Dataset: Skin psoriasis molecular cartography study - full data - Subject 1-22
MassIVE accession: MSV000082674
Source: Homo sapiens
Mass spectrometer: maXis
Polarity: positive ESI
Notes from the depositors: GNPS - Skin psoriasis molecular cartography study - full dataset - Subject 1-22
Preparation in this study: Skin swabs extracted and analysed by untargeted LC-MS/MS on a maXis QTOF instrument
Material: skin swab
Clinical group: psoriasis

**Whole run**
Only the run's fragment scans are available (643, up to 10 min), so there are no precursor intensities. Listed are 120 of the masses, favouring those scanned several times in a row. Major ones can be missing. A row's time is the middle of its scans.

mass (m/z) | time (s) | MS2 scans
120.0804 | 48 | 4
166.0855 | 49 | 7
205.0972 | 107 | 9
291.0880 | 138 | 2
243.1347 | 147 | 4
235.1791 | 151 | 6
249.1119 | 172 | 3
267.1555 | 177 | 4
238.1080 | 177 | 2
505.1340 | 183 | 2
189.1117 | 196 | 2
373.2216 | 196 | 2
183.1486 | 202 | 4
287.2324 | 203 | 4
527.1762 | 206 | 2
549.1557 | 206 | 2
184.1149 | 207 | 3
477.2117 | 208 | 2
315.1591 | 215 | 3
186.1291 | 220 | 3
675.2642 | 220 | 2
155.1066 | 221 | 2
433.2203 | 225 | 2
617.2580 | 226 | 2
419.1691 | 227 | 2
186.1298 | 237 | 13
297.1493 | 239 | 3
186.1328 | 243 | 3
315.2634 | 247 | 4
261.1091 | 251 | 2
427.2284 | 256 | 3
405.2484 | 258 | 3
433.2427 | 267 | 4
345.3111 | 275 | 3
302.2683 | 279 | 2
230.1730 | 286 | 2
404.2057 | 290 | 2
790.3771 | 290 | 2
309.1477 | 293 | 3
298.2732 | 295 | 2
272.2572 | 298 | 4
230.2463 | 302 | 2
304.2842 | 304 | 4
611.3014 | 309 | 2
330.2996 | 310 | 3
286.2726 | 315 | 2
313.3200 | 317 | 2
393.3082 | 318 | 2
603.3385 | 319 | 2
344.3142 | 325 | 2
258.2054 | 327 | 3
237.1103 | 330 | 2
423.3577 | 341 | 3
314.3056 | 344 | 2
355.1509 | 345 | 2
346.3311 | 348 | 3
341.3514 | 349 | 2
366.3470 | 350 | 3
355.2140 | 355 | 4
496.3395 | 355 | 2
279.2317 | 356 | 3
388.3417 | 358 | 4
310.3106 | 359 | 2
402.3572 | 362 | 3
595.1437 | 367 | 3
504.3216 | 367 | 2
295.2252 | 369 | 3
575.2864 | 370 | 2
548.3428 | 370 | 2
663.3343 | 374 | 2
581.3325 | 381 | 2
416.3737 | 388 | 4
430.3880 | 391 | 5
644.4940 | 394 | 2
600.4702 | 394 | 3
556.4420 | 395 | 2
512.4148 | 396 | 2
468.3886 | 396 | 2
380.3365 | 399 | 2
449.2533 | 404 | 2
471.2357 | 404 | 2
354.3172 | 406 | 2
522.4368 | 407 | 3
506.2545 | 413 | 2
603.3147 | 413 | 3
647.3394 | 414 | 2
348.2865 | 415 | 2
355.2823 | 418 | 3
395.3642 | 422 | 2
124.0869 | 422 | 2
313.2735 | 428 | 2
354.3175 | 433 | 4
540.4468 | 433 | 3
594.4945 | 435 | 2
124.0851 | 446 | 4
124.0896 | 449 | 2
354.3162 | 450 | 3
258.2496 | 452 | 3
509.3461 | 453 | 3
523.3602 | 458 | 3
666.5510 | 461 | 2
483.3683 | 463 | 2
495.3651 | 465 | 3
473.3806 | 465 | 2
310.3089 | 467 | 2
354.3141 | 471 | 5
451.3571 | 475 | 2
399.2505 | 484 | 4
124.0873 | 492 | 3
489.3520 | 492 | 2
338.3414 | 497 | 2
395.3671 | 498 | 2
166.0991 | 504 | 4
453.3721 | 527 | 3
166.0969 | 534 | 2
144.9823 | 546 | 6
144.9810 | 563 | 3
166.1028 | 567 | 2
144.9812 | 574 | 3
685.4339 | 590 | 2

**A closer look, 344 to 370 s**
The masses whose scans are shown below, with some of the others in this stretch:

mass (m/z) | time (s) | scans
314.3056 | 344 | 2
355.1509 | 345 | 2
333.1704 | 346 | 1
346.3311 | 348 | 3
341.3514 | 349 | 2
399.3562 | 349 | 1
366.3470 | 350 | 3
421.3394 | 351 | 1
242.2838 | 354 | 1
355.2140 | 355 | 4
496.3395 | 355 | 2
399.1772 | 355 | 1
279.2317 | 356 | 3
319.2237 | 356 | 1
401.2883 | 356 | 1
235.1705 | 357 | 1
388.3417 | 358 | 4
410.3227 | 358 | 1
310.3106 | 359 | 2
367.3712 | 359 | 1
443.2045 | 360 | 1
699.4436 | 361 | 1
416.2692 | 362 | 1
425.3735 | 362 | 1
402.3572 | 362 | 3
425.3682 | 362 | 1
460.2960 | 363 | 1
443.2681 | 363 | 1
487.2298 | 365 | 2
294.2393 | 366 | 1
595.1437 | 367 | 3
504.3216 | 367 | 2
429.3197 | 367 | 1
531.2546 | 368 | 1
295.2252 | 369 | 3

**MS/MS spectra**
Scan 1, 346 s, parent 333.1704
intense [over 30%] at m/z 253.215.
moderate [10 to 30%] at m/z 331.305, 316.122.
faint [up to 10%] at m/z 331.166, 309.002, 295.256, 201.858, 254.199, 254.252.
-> [M+Na]+ of C14H30O5S; a weak lead is C12-ae1s (tentative), CCCCCCCCCCCCOCCOS(=O)(=O)O or something close to it. A better scan would help confirm this.
Peaks: m/z 253.215 C14H30NaO2+ (SO3 lost)

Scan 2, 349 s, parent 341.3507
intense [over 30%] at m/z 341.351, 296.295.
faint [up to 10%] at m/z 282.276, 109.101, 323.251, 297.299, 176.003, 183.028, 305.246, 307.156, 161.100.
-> [M+H]+ of C21H44N2O; a weak lead is N-[3-(dimethylamino)propyl]hexadecanamide, CCCCCCCCCCCCCCCC(=O)NCCCN(C)C or something close to it. A better scan would help confirm this.
Peaks: m/z 341.351 C21H45N2O+ (precursor) | m/z 296.295 C19H38NO+ (C2H7N lost) | m/z 109.101 C8H13+

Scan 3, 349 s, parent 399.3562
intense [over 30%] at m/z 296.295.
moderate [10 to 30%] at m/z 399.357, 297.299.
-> Likely pendecamaine, CCCCCCCCCCCCCCCC(=O)NCCC[N+](C)(C)CC(=O)[O-] or a close isomer (C23H46N2O3, [M+H]+).
Peaks: m/z 399.357 C23H47N2O3+ (precursor) | m/z 296.295 C19H38NO+

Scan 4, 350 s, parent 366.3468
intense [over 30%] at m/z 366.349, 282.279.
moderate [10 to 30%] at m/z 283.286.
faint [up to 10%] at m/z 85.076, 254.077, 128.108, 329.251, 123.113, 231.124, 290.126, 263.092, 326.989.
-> Tentative composition C22H44N3O+. Another ion of the same compound would help confirm this.
Peaks: m/z 366.349 C22H44N3O+ (precursor) | m/z 282.279 C18H36NO+ (C4H8N2 lost) | m/z 128.108 C7H14NO+ | m/z 85.076 C4H9N2+

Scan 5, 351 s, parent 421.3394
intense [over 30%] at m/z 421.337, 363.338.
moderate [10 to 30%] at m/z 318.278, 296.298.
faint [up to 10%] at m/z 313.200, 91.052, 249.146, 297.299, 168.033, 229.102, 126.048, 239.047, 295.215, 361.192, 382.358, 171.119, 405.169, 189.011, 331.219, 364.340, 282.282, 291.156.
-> Appears at about the same time as scan 3, and the two masses fit one molecule, C23H46N2O3, as [M+H]+ there and [M+Na]+ here. Likely pendecamaine, CCCCCCCCCCCCCCCC(=O)NCCC[N+](C)(C)CC(=O)[O-] or a close isomer (C23H46N2O3, [M+Na]+). Another ion of the same compound would help confirm this.
Peaks: m/z 421.337 C23H46N2NaO3+ (precursor) | m/z 363.338 C23H43N2O+ | m/z 249.146 C13H22NaO3+

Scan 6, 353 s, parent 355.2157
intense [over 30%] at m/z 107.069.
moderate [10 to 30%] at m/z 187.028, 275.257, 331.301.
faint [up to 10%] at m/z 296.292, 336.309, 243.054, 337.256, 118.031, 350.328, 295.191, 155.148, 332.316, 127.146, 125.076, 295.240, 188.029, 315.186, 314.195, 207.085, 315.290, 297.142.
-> C16H35O6S+; most likely C16H34O6S as [M+H]+. No structure assigned. A better scan would help confirm this.
Possible structures for C16H34O6S [M+H]+ (probability): 2-(2-dodecoxyethoxy)ethyl hydrogen sulfate, CCCCCCCCCCCCOCCOCCOS(=O)(=O)O, p=0.29 | dodecyl 2-(2-hydroxyethoxy)ethyl sulfate, CCCCCCCCCCCCOS(=O)(=O)OCCOCCO, p=0.09 | not listed, p=0.62
Peaks: m/z 275.257 C16H35O3+ (SO3 lost) | m/z 207.085 C8H15O6+ | m/z 187.028 C4H11O6S+ | m/z 107.069 C4H11O3+

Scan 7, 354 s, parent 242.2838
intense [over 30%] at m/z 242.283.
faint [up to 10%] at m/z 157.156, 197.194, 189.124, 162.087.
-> The ion is C16H36N+.

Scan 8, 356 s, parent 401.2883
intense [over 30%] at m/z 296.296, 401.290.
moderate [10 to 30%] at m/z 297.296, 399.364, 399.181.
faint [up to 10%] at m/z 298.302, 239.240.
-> Tentative composition C20H42NaO6+. Another ion of the same compound would help confirm this. Some main peaks are unassigned, so the spectrum may be mixed.

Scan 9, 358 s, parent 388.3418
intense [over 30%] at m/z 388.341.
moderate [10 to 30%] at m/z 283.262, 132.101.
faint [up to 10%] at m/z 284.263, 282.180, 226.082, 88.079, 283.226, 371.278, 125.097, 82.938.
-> Tentative composition C22H46NO4+. A better scan would help confirm this.
Peaks: m/z 388.341 C22H46NO4+ (precursor) | m/z 283.262 C18H35O2+ | m/z 132.101 C6H14NO2+ | m/z 125.097 C8H13O+

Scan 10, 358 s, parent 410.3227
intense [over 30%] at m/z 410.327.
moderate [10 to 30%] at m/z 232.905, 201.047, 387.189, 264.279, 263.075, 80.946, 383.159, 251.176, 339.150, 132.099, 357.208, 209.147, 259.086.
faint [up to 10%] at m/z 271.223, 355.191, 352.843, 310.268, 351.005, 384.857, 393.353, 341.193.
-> Tentative composition C24H44NO4+. A better scan would help confirm this. Some main peaks are unassigned, so the spectrum may be mixed.

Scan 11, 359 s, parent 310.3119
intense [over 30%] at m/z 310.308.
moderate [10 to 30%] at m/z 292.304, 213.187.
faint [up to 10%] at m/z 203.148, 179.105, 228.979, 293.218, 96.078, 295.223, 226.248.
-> Tentative composition C20H40NO+. A better scan would help confirm this.

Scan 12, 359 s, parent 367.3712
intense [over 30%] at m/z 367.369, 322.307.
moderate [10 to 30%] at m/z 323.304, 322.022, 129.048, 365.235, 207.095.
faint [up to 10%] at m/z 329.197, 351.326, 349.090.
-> Tentative composition C23H47N2O+. A better scan would help confirm this. Some main peaks are unassigned, so the spectrum may be mixed.

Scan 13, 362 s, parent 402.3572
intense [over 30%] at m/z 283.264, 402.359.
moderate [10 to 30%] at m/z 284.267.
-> Tentative composition C23H48NO4+. A better scan would help confirm this.
Peaks: m/z 402.359 C23H48NO4+ (precursor) | m/z 283.264 C18H35O2+

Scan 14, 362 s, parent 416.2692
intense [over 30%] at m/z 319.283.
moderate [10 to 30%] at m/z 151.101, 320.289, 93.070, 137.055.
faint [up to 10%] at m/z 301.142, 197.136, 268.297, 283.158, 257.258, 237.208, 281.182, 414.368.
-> Likely 2-[2-(2-dodecoxyethoxy)ethoxy]ethyl hydrogen sulfate, CCCCCCCCCCCCOCCOCCOCCOS(=O)(=O)O or a close isomer (C18H38O7S, [M+NH4]+).
Peaks: m/z 319.283 C18H39O4+ (H3NO3S lost) | m/z 283.158 C12H27O5S+ | m/z 197.136 C12H21S+ | m/z 93.070 C7H9+

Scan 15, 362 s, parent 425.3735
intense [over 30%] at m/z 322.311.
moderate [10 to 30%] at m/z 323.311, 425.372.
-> [M+H]+ of C25H48N2O3; a weak lead is CCCCCCCCC=CCCCCCCCC(=O)NCCC[N+](C)(C)CC(=O)[O-] or something close to it.
Peaks: m/z 425.372 C25H49N2O3+ (precursor) | m/z 322.311 C21H40NO+

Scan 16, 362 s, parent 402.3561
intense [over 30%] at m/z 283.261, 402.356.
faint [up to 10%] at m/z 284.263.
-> Tentative composition C23H48NO4+. A better scan would help confirm this.
Peaks: m/z 402.356 C23H48NO4+ (precursor) | m/z 283.261 C18H35O2+

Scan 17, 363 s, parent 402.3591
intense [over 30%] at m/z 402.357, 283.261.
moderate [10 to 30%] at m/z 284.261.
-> Tentative composition C23H48NO4+. A better scan would help confirm this.
Peaks: m/z 402.357 C23H48NO4+ (precursor) | m/z 283.261 C18H35O2+

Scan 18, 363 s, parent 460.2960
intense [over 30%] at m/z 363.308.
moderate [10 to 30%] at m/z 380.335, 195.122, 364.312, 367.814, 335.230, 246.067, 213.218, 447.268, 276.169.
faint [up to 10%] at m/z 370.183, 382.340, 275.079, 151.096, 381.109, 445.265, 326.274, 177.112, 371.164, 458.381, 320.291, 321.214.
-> [M+NH4]+ of C20H42O8S; a weak lead is CCCCCCCCCCCCOCCOCCOCCOCCOS(=O)(=O)O or something close to it. A better scan would help confirm this.
Peaks: m/z 363.308 C20H43O5+ (H3NO3S lost) | m/z 275.079 C8H19O8S+ | m/z 195.122 C8H19O5+ | m/z 177.112 C8H17O4+ | m/z 151.096 C6H15O4+

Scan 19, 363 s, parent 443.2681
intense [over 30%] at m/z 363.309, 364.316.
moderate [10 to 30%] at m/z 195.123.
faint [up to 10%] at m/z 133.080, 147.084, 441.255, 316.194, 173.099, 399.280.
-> Comes out with scan 18, and the two masses fit one molecule, C20H42O8S, as [M+NH4]+ there and [M+H]+ here. [M+H]+ of C20H42O8S; a weak lead is CCCCCCCCCCCCOCCOCCOCCOCCOS(=O)(=O)O or something close to it. A better scan would help confirm this.
Peaks: m/z 363.309 C20H43O5+ (SO3 lost) | m/z 195.123 C8H19O5+ | m/z 173.099 C9H17OS+ | m/z 147.084 C7H15OS+

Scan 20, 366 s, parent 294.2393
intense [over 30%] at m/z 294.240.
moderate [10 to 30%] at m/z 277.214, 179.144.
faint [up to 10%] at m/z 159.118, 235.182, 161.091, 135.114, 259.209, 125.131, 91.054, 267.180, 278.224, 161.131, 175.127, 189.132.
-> The ion is C16H33NNaO2+. Another ion of the same compound would help confirm this.

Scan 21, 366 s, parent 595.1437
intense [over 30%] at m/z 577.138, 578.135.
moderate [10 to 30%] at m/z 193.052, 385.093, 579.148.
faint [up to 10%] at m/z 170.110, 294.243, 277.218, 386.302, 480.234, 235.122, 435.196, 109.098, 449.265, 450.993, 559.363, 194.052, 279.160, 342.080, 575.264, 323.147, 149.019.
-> Tentative composition C30H27O13+.
Peaks: m/z 577.138 C30H25O12+ (H2O lost) | m/z 385.093 C20H17O8+

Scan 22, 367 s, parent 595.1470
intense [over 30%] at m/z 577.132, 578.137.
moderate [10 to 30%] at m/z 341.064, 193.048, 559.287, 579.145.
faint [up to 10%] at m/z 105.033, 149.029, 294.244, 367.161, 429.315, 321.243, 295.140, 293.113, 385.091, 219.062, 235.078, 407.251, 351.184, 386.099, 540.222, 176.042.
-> Tentative composition C30H27O13+. A better scan would help confirm this.
Peaks: m/z 577.132 C30H25O12+ (H2O lost) | m/z 385.091 C20H17O8+ | m/z 341.064 C18H13O7+ | m/z 105.033 C7H5O+

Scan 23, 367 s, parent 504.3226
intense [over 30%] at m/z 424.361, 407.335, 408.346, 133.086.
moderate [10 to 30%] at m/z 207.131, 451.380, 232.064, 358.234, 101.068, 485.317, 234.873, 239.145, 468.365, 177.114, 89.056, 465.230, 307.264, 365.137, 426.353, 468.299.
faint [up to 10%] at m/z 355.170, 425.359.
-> Tentative composition C22H50NO9S+.

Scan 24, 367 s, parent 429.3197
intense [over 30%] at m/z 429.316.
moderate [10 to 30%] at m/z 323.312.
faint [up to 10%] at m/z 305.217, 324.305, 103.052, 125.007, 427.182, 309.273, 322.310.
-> Tentative composition C22H46NaO6+. Another ion of the same compound would help confirm this.

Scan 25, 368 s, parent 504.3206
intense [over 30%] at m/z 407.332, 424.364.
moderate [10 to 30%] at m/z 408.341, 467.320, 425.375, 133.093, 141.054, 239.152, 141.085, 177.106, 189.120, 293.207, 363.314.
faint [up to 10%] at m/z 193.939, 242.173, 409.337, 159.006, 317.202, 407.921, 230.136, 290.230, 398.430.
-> Tentative composition C22H50NO9S+. A better scan would help confirm this.

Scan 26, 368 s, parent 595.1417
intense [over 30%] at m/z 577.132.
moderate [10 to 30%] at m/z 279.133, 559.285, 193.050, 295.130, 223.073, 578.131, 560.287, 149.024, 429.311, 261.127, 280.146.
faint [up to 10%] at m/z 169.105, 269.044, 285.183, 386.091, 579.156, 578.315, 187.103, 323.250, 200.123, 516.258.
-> Tentative composition C30H27O13+. A better scan would help confirm this.
Peaks: m/z 577.132 C30H25O12+ (H2O lost) | m/z 280.146 C19H20O2+• | m/z 269.044 C15H9O5+ | m/z 261.127 C19H17O+ | m/z 193.050 C10H9O4+ | m/z 149.024 C8H5O3+

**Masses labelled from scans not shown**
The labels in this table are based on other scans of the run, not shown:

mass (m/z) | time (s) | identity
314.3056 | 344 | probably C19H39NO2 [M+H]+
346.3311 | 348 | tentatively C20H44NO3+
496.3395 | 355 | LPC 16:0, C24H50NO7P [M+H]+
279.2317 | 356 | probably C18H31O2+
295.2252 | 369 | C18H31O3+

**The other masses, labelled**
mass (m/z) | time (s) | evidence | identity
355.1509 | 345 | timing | probably [M+2Na-H]+ of the molecule that gives 333.1704 (tentatively C12-ae1s (tentative) or an isomer), usually a lab contaminant
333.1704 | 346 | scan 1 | tentatively C12-ae1s (tentative) or an isomer, C14H30O5S [M+Na]+, usually a lab contaminant
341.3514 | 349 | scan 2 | tentatively N-[3-(dimethylamino)propyl]hexadecanamide or an isomer, C21H44N2O [M+H]+, usually a lab contaminant
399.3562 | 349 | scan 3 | likely pendecamaine or an isomer, C23H46N2O3 [M+H]+, usually a lab contaminant
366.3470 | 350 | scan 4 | tentatively C22H44N3O+
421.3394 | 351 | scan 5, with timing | probably [M+Na]+ of the molecule that gives 399.3562 (likely pendecamaine or an isomer), usually a lab contaminant
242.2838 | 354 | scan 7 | probably C16H36N+
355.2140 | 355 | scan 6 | probably C16H34O6S [M+H]+
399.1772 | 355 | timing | probably [M+2Na-H]+ of the molecule that gives 355.2140 (C16H34O6S)
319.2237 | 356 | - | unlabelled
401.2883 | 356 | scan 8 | tentatively C20H42NaO6+ (the spectrum may be mixed)
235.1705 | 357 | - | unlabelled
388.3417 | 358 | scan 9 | tentatively C22H46NO4+
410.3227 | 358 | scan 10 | tentatively C24H44NO4+ (the spectrum may be mixed)
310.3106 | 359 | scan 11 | tentatively C20H40NO+
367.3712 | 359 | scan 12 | tentatively C23H47N2O+ (the spectrum may be mixed)
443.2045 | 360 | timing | probably [M+2Na-H]+ of the molecule that gives 416.2692 (C18H38O7S), usually a lab contaminant
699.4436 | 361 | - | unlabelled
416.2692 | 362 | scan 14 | likely 2-[2-(2-dodecoxyethoxy)ethoxy]ethyl hydrogen sulfate or an isomer, C18H38O7S [M+NH4]+, usually a lab contaminant
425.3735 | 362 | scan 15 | tentatively CCCCCCCCC=CCCCCCCCC(=O)NCCC[N+](C)(C)CC(=O)[O-] or an isomer, C25H48N2O3 [M+H]+, usually a lab contaminant
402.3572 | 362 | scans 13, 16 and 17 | tentatively C23H48NO4+
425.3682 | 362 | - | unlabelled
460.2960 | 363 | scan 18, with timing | probably [M+NH4]+ of the molecule that gives 443.2681 (tentatively CCCCCCCCCCCCOCCOCCOCCOCCOS(=O)(=O)O or an isomer), usually a lab contaminant
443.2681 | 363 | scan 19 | tentatively CCCCCCCCCCCCOCCOCCOCCOCCOS(=O)(=O)O or an isomer, C20H42O8S [M+H]+, usually a lab contaminant
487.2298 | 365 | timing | probably [M+2Na-H]+ of the molecule that gives 443.2681 (tentatively CCCCCCCCCCCCOCCOCCOCCOCCOS(=O)(=O)O or an isomer), usually a lab contaminant
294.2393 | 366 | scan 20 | probably C16H33NNaO2+
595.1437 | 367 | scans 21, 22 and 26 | tentatively C30H27O13+
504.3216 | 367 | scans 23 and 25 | tentatively C22H50NO9S+
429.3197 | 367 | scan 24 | tentatively C22H46NaO6+
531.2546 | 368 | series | probably an ethoxylated polymer, in a series 44.026 Da apart in neutral mass

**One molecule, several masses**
- At 346 s, 2 masses probably come from one molecule, tentatively C12-ae1s (tentative) or an isomer (C14H30O5S), usually a lab contaminant: 333.1704 [M+Na]+ and 355.1509 [M+2Na-H]+.
- At 349 s, 2 masses probably come from one molecule, likely pendecamaine or an isomer (C23H46N2O3), usually a lab contaminant: 399.3562 [M+H]+ and 421.3394 [M+Na]+.
- At 355 s, 2 masses probably come from one molecule, C16H34O6S: 355.2140 [M+H]+ and 399.1772 [M+2Na-H]+.
- At 362 s, 2 masses probably come from one molecule, likely 2-[2-(2-dodecoxyethoxy)ethoxy]ethyl hydrogen sulfate or an isomer (C18H38O7S), usually a lab contaminant: 416.2692 [M+NH4]+ and 443.2045 [M+2Na-H]+.
- At 363 s, 3 masses probably come from one molecule, tentatively CCCCCCCCCCCCOCCOCCOCCOCCOS(=O)(=O)O or an isomer (C20H42O8S), usually a lab contaminant: 443.2681 [M+H]+, 460.2960 [M+NH4]+ and 487.2298 [M+2Na-H]+.